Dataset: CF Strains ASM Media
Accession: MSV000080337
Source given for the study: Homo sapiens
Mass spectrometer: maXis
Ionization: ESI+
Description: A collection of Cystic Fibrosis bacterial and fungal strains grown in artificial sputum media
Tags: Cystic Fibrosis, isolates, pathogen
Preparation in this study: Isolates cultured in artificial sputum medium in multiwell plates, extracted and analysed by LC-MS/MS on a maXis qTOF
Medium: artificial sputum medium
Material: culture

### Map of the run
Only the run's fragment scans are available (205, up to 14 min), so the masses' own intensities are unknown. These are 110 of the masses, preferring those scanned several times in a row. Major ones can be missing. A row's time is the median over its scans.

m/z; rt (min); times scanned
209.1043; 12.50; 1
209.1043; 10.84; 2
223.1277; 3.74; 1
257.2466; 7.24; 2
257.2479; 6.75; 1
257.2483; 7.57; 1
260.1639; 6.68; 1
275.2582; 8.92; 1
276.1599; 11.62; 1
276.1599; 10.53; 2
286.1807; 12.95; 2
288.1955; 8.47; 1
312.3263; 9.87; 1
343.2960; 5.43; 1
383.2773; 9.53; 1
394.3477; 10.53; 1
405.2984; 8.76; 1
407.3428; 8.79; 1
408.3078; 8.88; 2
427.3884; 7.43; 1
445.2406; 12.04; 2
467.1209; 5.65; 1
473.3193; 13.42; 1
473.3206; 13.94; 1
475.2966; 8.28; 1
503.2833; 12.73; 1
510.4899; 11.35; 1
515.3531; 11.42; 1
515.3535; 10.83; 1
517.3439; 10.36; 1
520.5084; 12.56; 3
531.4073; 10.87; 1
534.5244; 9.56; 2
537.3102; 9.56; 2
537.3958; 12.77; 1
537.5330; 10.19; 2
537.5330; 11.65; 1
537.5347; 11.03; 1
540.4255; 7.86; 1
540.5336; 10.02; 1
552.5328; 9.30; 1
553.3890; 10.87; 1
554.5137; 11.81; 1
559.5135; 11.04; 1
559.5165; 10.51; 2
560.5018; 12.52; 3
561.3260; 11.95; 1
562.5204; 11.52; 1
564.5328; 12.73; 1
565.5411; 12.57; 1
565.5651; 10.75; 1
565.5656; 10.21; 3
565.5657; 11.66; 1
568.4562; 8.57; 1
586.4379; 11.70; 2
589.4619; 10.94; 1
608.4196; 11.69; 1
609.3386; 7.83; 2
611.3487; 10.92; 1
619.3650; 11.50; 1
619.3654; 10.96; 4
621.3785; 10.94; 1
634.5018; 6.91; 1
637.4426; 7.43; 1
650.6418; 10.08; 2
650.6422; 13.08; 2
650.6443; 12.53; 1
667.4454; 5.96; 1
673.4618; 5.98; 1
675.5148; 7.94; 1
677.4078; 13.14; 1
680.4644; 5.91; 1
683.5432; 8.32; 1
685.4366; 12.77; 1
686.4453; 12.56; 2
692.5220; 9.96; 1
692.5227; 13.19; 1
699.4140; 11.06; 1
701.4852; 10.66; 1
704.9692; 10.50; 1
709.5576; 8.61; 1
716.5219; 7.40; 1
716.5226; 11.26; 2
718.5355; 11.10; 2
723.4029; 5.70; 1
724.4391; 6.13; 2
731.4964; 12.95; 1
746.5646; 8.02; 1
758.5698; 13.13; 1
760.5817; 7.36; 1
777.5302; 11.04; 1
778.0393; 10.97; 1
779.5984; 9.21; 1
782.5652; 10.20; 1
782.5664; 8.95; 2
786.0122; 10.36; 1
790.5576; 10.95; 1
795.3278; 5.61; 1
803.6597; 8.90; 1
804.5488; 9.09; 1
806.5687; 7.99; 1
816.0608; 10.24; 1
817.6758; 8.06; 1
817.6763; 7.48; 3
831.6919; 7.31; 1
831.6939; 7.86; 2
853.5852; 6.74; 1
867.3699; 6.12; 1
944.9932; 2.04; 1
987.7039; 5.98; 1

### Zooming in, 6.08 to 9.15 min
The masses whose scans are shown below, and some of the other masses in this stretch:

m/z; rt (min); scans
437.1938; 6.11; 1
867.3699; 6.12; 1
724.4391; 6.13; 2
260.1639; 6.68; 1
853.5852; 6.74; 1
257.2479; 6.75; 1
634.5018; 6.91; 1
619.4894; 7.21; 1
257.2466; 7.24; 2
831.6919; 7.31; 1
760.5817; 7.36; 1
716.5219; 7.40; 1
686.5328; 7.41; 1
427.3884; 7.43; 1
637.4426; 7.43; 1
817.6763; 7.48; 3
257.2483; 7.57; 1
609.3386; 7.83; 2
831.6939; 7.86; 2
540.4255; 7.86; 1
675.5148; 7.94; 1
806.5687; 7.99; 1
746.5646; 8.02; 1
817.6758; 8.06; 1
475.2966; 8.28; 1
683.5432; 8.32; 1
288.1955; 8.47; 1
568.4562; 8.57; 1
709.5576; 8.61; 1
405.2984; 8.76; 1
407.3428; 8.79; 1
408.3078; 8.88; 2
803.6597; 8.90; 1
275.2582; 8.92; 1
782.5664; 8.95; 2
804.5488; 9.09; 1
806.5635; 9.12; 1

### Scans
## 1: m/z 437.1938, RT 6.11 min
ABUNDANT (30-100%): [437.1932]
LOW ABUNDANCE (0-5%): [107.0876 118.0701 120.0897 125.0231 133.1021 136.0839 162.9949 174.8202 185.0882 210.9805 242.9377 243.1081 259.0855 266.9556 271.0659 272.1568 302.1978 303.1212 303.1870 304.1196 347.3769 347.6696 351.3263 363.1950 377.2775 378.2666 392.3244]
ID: Ion formula probably C24H30NaO6+. A better scan would help confirm this.

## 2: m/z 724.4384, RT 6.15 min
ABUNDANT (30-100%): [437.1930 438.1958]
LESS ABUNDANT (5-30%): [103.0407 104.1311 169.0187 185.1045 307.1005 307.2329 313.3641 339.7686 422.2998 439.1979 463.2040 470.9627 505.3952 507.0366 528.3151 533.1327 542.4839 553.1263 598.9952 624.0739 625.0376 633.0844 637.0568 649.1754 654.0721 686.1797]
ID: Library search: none. Candidate ion formulas, none certain: C35H67NO12P+, score 0.12.

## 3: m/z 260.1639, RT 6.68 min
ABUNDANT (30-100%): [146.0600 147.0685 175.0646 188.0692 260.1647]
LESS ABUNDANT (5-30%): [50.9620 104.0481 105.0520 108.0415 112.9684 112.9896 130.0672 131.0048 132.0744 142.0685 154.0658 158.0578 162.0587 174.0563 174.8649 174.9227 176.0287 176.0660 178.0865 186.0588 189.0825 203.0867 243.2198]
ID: Ion formula C16H22NO2+; adduct and structure open.

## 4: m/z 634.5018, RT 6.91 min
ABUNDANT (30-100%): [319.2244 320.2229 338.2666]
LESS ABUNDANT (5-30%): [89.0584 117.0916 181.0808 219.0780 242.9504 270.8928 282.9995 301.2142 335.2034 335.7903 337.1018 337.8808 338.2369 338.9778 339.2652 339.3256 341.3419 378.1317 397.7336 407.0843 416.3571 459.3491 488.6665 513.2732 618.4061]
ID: Ion formula probably C38H68NO6+. Estimated probability 0.54.
Peak formulas, by exact mass:
  117.0916 C6H13O2+
  301.2142 C20H29O2+
  319.2244 C20H31O3+
  320.2229 C19H30NO3+
  335.2034 C23H27O2+
  338.2666 C20H36NO3+
  339.3256 C22H43O2+
  341.3419 C22H45O2+
  459.3491 C29H47O4+

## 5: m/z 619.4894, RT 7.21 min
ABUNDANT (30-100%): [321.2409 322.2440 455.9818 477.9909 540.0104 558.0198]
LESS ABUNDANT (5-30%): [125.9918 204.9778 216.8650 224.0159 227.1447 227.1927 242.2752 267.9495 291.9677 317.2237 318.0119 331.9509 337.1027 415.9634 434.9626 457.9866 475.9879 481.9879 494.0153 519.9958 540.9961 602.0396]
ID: Ion formula C36H68NaO6+; adduct and structure open. A better scan would help confirm this. Some main peaks are unassigned, so the spectrum may be mixed.

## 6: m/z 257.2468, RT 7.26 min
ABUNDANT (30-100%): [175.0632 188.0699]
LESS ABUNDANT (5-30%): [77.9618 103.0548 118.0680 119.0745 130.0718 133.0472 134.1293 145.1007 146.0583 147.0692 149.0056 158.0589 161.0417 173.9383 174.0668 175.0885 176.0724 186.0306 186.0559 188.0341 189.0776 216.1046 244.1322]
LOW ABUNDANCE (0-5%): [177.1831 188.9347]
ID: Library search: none. No formula scored well.

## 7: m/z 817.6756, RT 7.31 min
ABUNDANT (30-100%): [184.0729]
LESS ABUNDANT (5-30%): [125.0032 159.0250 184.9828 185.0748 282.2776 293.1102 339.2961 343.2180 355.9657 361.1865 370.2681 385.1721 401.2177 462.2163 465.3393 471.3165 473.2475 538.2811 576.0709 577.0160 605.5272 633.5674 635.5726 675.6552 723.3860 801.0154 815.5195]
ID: Ion formula probably C46H94N2O7P+. A better scan would help confirm this. Estimated probability 0.71.
Peak formulas, by exact mass:
  184.0729 C5H15NO4P+
  282.2776 C18H36NO+
  361.1865 C16H30N2O5P+
  401.2177 C19H34N2O5P+
  471.3165 C21H48N2O7P+
  605.5272 C35H74O5P+

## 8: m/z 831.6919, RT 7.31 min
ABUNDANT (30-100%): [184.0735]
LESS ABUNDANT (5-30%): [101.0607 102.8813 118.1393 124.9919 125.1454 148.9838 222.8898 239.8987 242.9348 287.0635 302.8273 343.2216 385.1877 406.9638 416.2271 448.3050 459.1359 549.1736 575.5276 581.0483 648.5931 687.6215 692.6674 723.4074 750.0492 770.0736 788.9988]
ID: Ion formula probably C47H96N2O7P+. A better scan would help confirm this.

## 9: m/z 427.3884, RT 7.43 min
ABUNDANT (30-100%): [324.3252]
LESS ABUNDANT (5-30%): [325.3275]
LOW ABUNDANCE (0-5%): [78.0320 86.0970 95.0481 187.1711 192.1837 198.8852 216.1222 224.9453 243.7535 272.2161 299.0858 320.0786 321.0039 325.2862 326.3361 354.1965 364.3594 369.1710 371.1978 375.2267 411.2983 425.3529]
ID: Ion C25H51N2O3+, likely [M+H]+ of C25H50N2O3; structure open. A better scan would help confirm this. Estimated probability 0.91.
Peak formulas, by exact mass:
  86.0970 C5H12N+
  324.3252 C21H42NO+
  325.2862 C19H37N2O2+
Structure candidates for C25H50N2O3 [M+H]+, most likely first:
  carboxymethyl-dimethyl-[3-(octadecanoylamino)propyl]azanium, CCCCCCCCCCCCCCCCCC(=O)NCCC[N+](C)(C)CC(=O)[O-] 0.35
  CC(C)CCCCCCCCCCCCCCC(=O)NCCC[N+](C)(C)CC(=O)[O-] 0.04
  something else 0.61

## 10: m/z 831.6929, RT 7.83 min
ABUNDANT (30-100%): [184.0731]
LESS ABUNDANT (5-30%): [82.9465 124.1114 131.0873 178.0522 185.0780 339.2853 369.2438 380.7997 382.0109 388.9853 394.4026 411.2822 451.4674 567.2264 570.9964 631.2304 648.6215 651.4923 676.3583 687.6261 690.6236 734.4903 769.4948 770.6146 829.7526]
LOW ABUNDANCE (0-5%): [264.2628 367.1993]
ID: Ion formula probably C47H96N2O7P+.
Peak formulas, by exact mass:
  124.1114 C8H14N+
  184.0731 C5H15NO4P+
  394.4026 C26H52NO+

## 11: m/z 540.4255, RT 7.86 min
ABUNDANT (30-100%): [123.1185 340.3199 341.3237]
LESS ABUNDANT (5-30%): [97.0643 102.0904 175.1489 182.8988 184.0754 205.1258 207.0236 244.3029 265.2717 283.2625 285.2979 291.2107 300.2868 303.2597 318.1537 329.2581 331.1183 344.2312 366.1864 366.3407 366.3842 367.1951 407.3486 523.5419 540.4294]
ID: Ion formula probably C31H58NO6+. Estimated probability 0.68.
Peak formulas, by exact mass:
  97.0643 C6H9O+
  102.0904 C5H12NO+
  175.1489 C13H19+
  184.0754 C12H10NO+
  283.2625 C18H35O2+
  291.2107 C22H27+
  340.3199 C21H42NO2+
  407.3486 C26H47O3+
  540.4294 precursor

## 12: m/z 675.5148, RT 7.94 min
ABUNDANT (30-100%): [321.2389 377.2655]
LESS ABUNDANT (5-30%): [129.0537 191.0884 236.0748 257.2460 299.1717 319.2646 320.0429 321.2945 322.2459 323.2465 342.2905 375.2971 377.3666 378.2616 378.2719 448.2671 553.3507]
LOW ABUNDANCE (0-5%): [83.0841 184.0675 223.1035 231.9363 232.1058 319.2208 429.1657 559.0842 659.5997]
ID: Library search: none. Candidate ion formulas, none certain: C36H71N2O9+, score 0.11.

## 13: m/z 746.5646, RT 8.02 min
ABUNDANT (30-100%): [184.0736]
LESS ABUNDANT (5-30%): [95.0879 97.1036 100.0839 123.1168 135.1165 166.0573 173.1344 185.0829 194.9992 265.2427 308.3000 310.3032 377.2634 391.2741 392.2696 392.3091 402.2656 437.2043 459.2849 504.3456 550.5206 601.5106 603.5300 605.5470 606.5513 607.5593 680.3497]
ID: Ion formula probably C41H81NO8P+. Estimated probability 0.62.
Peak formulas, by exact mass:
  123.1168 C9H15+
  135.1165 C10H15+
  184.0736 C5H15NO4P+
  402.2656 C24H36NO4+
  459.2849 C24H44O6P+
  504.3456 C26H51NO6P+
  550.5206 C35H68NO3+
  605.5470 C39H73O4+

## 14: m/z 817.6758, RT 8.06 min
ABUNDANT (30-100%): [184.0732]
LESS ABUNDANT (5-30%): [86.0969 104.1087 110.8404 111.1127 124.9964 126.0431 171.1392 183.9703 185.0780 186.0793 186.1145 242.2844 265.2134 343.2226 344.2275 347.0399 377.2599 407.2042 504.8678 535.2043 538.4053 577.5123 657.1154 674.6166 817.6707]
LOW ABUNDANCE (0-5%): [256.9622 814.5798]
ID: Ion formula probably C46H94N2O7P+. Estimated probability 0.57.
Peak formulas, by exact mass:
  86.0969 C5H12N+
  171.1392 C10H19O2+
  184.0732 C5H15NO4P+
  242.2844 C16H36N+
  265.2134 C12H29N2O4+
  817.6707 precursor

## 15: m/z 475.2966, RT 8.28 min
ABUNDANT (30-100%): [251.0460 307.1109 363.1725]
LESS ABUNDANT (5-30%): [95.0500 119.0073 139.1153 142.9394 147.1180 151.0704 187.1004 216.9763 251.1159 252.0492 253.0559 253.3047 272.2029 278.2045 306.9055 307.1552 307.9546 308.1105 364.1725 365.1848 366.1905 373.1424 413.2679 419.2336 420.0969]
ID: Ion C28H44O4P+, likely [M+H]+ of C28H43O4P; structure open. A better scan would help confirm this. Estimated probability 0.71.
Peak formulas, by exact mass:
  95.0500 C6H7O+
  147.1180 C11H15+
  251.0460 C12H12O4P+
  307.1109 C16H20O4P+
  363.1725 C20H28O4P+
  365.1848 C20H30O4P+
  419.2336 C24H36O4P+ (loss of C4H8)
Structure candidates for C28H43O4P [M+H]+, most likely first:
  CC(C)(C)CC(C)(C)c1ccc(OP(=O)(O)Oc2ccc(C(C)(C)CC(C)(C)C)cc2)cc1 0.15
  bis(2,4-ditert-butylphenyl) hydrogen phosphate, CC(C)(C)c1ccc(OP(=O)(O)Oc2ccc(C(C)(C)C)cc2C(C)(C)C)c(C(C)(C)C)c1 0.05
  something else 0.80

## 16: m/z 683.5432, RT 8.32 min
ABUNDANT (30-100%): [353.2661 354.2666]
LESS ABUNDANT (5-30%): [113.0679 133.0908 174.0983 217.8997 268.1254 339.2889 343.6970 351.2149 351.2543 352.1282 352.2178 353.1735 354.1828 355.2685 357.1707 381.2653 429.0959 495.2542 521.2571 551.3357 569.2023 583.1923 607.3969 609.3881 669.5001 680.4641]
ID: Ion formula C38H76NaO8+; adduct and structure open. A better scan would help confirm this. Estimated probability 0.90.
Peak formulas, by exact mass:
  351.2543 C21H35O4+

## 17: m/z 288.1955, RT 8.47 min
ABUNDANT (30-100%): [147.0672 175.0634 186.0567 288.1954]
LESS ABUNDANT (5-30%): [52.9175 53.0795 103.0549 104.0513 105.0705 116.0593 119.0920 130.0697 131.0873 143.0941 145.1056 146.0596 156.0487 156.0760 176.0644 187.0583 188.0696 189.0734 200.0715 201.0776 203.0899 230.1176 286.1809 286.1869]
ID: Ion formula C18H26NO2+; adduct and structure open.

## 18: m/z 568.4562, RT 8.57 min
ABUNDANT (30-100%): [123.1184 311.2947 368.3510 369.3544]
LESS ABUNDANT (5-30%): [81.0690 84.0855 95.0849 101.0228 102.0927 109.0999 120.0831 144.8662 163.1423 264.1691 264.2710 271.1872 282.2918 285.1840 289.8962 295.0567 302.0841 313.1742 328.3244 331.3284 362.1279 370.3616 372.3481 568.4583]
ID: Ion formula probably C33H62NO6+.

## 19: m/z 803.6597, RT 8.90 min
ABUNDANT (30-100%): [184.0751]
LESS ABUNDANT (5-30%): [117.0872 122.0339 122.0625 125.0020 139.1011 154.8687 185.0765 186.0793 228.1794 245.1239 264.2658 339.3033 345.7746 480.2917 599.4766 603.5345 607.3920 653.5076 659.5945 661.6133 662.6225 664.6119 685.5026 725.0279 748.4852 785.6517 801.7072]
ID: Ion formula probably C45H92N2O7P+.
Peak formulas, by exact mass:
  184.0751 C12H10NO+
  662.6225 C39H85NO4P+
  785.6517 C45H90N2O6P+ (loss of H2O)

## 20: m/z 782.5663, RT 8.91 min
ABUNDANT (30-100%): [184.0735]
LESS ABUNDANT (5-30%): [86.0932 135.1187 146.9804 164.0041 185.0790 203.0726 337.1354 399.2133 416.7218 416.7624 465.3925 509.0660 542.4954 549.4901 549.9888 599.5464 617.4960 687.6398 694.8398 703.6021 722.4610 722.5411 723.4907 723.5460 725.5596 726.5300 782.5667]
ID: Probably PC 36:4, C44H80NO8P, as [M+H]+. Estimated probability 0.90.
Peak formulas, by exact mass:
  184.0735 C5H15NO4P+
  465.3925 C29H53O4+
  542.4954 C36H64NO2+
  549.4901 C35H65O4+
  723.4907 C41H72O8P+ (loss of C3H9N)
  782.5667 precursor

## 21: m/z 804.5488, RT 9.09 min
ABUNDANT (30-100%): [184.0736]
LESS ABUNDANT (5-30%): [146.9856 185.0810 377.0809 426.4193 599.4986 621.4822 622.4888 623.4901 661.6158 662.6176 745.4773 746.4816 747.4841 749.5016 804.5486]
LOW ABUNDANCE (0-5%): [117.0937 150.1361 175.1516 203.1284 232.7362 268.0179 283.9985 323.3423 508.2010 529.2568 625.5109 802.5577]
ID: Ion C46H79NO8P+, likely [M+H]+ of C46H78NO8P; structure open. Estimated probability 0.74.
Peak formulas, by exact mass:
  146.9856 C4H4O4P+
  184.0736 C5H15NO4P+
  185.0810 C9H13O4+
  203.1284 C10H19O4+
  745.4773 C43H70O8P+ (loss of C3H9N)
  746.4816 C42H69NO8P+ (loss of C4H10)
  804.5486 precursor

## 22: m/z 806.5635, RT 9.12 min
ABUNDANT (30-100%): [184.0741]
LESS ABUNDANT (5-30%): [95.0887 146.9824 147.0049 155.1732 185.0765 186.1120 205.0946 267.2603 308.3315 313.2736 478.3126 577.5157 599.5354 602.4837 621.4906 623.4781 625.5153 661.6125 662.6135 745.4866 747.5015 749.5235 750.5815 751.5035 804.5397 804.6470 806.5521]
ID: A weak lead: PC 38:6, C46H80NO8P, [M+H]+. A better scan would help confirm this. Estimated probability 0.52.
Peak formulas, by exact mass:
  147.0049 CH8O6P+
  184.0741 C5H15NO4P+
  186.1120 C9H16NO3+
  308.3315 C21H42N+
  313.2736 C19H37O3+
  661.6125 C43H81O4+
  747.5015 C43H72O8P+ (loss of C3H9N)
  750.5815 C44H81NO6P+ (loss of C2O2)

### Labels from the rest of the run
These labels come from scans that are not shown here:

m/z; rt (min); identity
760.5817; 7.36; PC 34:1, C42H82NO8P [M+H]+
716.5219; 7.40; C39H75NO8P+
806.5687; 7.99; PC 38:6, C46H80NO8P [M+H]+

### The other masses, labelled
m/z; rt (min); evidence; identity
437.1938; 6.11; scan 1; tentatively C24H30NaO6+
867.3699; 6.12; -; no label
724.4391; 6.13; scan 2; no label
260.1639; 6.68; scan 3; probably C16H22NO2+
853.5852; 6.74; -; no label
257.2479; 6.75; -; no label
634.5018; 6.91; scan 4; tentatively C38H68NO6+
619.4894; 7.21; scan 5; probably C36H68NaO6+ (the spectrum may be mixed)
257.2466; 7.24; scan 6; no label
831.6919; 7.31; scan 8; tentatively C47H96N2O7P+
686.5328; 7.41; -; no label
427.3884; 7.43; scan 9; probably C25H50N2O3 [M+H]+
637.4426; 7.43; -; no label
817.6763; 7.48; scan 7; tentatively C46H94N2O7P+
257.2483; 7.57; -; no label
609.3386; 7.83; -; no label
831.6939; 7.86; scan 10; tentatively C47H96N2O7P+
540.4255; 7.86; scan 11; tentatively C31H58NO6+
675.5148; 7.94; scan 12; no label
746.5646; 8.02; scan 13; tentatively C41H81NO8P+
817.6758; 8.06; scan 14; tentatively C46H94N2O7P+
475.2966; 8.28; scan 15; probably C28H43O4P [M+H]+
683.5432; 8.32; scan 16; probably C38H76NaO8+
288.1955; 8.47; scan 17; probably C18H26NO2+
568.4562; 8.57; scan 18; tentatively C33H62NO6+
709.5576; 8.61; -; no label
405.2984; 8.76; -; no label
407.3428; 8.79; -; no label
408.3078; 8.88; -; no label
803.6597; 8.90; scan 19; tentatively C45H92N2O7P+
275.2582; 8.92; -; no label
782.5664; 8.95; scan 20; likely PC 36:4, C44H80NO8P [M+H]+
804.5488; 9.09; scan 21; probably C46H78NO8P [M+H]+
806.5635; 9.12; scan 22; tentatively PC 38:6, C46H80NO8P [M+H]+